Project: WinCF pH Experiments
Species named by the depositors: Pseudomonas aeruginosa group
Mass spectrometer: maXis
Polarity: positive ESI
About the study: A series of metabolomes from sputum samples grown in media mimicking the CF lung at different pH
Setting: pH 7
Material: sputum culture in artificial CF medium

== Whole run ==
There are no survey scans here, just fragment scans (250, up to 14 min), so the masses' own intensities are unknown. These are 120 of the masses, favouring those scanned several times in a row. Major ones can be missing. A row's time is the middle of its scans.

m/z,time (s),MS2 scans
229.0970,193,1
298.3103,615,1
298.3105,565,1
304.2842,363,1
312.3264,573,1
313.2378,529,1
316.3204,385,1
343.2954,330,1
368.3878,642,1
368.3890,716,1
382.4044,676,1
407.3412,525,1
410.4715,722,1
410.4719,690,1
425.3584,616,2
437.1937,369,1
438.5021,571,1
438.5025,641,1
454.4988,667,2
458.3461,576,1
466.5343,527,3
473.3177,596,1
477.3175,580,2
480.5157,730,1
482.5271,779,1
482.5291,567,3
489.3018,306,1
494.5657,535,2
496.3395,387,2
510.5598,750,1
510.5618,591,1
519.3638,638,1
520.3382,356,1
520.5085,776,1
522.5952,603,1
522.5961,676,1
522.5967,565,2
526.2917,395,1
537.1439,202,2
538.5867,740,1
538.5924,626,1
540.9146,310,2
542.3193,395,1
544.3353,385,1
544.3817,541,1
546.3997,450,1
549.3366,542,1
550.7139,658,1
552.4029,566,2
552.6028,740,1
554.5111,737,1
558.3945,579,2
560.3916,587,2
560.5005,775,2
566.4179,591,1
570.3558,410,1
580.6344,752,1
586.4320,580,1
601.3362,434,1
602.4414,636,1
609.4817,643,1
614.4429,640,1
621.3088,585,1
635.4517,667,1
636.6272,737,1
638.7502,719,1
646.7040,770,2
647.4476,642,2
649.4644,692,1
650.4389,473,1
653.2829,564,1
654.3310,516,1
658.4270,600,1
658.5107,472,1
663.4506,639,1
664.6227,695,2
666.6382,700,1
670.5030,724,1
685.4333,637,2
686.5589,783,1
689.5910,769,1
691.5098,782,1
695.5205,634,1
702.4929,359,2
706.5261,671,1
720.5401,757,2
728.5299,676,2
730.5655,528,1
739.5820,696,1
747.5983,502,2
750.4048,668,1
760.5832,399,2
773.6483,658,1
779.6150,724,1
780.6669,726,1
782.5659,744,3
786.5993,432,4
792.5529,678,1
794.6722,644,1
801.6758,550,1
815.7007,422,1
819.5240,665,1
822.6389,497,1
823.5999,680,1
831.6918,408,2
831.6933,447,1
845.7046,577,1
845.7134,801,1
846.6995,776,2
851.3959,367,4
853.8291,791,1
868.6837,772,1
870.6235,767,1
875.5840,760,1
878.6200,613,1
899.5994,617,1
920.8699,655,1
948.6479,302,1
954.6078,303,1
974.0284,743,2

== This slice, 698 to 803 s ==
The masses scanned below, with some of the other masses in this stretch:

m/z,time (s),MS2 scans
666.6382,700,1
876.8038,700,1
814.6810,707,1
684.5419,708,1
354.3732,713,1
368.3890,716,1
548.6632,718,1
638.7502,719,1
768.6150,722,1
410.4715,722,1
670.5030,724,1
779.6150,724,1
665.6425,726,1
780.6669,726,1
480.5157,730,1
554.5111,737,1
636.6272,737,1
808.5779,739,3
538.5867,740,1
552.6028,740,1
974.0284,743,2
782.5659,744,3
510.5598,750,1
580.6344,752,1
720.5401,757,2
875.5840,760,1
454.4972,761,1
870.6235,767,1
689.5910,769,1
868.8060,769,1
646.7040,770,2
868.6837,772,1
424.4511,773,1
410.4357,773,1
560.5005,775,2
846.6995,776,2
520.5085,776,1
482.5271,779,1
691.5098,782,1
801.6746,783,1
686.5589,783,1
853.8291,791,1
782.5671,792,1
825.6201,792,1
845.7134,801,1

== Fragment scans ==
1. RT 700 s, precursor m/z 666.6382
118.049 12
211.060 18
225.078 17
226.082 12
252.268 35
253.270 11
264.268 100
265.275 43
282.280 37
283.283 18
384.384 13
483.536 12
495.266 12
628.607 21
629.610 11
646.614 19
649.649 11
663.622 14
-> Probably Cer 42:1;O3, C42H83NO4, as [M+H]+.
Annotated peaks:
  252.268 C17H34N+
  264.268 C18H34N+
  282.280 C18H36NO+
  384.384 C24H50NO2+
  629.610 C42H79NO2+•

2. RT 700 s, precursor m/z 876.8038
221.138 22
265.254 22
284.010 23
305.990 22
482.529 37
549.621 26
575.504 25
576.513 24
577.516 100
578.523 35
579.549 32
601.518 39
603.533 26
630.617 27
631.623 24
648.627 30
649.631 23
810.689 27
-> Best ion formula, uncertain: C55H106NO6+.

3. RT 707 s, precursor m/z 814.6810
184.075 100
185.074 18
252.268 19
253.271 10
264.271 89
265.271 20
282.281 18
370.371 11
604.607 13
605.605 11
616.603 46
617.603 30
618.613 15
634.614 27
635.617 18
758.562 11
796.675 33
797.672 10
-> Mass differences fit C6H12O6 to 634.614. No confident formula. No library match.

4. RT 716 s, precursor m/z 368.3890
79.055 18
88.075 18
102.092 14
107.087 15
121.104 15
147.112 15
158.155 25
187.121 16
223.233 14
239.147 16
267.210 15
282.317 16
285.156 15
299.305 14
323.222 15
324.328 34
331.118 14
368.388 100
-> Best ion formula, uncertain: C24H50NO+.

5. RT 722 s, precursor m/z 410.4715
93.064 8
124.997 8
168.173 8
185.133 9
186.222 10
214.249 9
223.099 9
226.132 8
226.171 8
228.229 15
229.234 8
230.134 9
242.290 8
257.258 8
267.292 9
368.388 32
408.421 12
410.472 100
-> Best ion formula, uncertain: C28H60N+.

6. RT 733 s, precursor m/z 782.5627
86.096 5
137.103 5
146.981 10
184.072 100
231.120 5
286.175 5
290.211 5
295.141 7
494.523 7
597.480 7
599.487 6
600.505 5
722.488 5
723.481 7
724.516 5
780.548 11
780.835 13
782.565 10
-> Best ion formula, uncertain: C42H82NNaO8P+. This ion alone may not settle the call.
Annotated peaks:
  86.096 C5H12N+
  146.981 C2H5NaO4P+
  231.120 C9H20NaO5+
  290.211 C18H28NO2+
  600.505 C33H72NNaO4P+
  782.565 precursor

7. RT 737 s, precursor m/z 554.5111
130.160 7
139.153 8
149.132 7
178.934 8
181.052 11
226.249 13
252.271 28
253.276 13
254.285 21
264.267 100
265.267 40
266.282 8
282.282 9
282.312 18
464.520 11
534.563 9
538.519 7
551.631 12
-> Tentatively the lipid Cer 34:1;O3 (C34H67NO4, [M+H]+).
Annotated peaks:
  130.160 C8H20N+
  149.132 C11H17+
  254.285 C17H36N+
  264.267 C18H34N+
  266.282 C18H36N+
  464.520 C32H66N+

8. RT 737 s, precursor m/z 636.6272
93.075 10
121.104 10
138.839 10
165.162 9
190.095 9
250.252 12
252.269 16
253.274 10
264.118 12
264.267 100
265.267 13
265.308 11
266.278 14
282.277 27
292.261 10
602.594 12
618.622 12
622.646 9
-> Lipid: Cer 18:1;O2/23:0 (C41H81NO3, [M+H]+).
Annotated peaks:
  250.252 C17H32N+
  252.269 C17H34N+
  264.267 C18H34N+

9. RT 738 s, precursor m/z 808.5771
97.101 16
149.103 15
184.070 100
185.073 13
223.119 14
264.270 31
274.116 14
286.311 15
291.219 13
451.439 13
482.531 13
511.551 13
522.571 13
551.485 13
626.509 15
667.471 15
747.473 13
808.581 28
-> Best ion formula, uncertain: C44H84NNaO8P+. This ion alone may not settle the call.
Annotated peaks:
  97.101 C7H13+
  264.270 C18H34N+
  274.116 C10H22NNaO4P+
  286.311 C18H40NO+
  291.219 C18H29NO2+•
  482.531 C32H68NO+
  667.471 C38H68O7P+
  808.581 precursor

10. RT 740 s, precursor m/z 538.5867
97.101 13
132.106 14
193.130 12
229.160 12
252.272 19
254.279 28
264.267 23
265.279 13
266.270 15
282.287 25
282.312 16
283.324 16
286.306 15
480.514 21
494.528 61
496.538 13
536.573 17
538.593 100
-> Mass differences fit C3H6 to 496.538. Fragments with one fitting formula: 97.101 C7H13+. No confident formula. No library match.

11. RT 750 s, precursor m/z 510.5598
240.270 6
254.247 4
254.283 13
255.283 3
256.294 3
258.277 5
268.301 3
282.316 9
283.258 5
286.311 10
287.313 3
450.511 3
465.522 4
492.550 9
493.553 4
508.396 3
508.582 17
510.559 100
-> Best ion formula, uncertain: C34H72NO+.

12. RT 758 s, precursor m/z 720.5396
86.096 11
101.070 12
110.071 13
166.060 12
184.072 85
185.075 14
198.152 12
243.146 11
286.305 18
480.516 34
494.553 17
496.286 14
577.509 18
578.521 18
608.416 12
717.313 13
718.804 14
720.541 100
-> Fragments with one fitting formula: 101.070 C4H9N2O+, 86.096 C5H12N+. No confident formula. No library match.

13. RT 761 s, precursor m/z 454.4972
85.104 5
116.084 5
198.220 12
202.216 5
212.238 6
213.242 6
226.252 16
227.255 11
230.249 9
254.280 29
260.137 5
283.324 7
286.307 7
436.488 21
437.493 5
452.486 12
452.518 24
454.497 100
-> Best ion formula, uncertain: C30H64NO+. This scan alone may not settle the call.

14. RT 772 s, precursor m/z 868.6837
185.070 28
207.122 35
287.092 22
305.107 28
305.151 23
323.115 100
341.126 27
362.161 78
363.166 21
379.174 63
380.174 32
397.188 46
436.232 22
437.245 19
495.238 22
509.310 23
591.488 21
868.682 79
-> Best ion formula, uncertain: C48H95NNaO10+. This ion alone may not settle the call.

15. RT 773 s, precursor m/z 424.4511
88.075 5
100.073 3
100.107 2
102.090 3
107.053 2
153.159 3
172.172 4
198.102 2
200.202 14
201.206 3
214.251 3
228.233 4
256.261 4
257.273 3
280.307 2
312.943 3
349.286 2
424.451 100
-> C28H58NO+; most likely C28H57NO as [M+H]+. No structure assigned.

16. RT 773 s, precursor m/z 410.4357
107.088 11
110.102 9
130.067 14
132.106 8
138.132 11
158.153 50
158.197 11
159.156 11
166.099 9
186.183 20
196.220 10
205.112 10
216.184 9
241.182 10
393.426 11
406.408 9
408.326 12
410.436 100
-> Best ion formula, uncertain: C27H56NO+.

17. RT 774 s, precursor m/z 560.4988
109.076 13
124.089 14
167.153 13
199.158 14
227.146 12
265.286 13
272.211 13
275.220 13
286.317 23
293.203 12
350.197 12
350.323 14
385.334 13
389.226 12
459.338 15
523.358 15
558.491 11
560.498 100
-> Best ion formula, uncertain: C34H67NNaO3+. This ion alone may not settle the call.

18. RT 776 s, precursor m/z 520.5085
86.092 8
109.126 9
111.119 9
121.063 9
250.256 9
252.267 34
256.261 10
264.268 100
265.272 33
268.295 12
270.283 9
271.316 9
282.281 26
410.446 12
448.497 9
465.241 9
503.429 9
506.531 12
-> The fragments point to ceramide: Cer 18:1;O2/16:0, C34H67NO3, [M+H-H2O]+.
Annotated peaks:
  252.267 C17H34N+
  264.268 C18H34N+

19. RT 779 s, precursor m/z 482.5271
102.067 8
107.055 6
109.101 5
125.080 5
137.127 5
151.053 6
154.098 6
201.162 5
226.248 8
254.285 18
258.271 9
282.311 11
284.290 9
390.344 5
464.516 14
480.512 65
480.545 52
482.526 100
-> The ion is C32H68NO+. This scan alone may not settle the call.

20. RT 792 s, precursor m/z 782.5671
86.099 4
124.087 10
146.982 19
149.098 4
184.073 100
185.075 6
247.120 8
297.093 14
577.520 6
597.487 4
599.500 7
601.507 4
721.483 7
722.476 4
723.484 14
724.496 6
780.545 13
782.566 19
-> C44H81NO8P+; most likely C44H80NO8P as [M+H]+. No structure assigned. Class: Glycerophospholipids.
Annotated peaks:
  577.520 C37H69O4+
  599.500 C39H67O4+
  782.566 precursor

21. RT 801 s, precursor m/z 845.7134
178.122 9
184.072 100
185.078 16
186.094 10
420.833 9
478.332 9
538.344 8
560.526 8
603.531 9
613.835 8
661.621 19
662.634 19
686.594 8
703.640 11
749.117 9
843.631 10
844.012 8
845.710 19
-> Tentatively the lipid PC O-40:2 (C48H94NO7P, [M+NH4]+).
Annotated peaks:
  178.122 C11H16NO+
  845.710 precursor

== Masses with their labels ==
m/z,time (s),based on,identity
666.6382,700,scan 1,"likely Cer 42:1;O3, C42H83NO4 [M+H]+"
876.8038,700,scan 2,tentatively C55H106NO6+
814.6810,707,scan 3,not assigned
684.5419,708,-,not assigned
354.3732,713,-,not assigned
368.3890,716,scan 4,tentatively C24H50NO+
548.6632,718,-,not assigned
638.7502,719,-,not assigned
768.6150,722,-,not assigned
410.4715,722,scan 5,tentatively C28H60N+
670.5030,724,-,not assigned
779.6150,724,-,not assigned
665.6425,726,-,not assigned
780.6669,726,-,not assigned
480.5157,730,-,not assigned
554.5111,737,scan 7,"tentatively Cer 34:1;O3, C34H67NO4 [M+H]+"
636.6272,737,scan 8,"Cer 18:1;O2/23:0, C41H81NO3 [M+H]+"
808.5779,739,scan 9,tentatively C44H84NNaO8P+
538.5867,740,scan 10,not assigned
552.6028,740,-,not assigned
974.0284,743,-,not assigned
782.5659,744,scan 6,tentatively C42H82NNaO8P+
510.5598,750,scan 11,tentatively C34H72NO+
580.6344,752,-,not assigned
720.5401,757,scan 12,not assigned
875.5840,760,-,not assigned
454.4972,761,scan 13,tentatively C30H64NO+
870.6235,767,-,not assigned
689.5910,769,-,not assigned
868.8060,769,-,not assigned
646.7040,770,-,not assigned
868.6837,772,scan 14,tentatively C48H95NNaO10+
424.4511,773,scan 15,probably C28H57NO [M+H]+
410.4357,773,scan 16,tentatively C27H56NO+
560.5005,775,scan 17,tentatively C34H67NNaO3+
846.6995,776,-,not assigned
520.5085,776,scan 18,"Cer 18:1;O2/16:0, C34H67NO3 [M+H-H2O]+"
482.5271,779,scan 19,probably C32H68NO+
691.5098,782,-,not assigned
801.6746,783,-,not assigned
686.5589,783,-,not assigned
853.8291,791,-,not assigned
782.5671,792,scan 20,probably C44H80NO8P [M+H]+
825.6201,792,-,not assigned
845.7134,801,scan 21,"tentatively PC O-40:2, C48H94NO7P [M+NH4]+"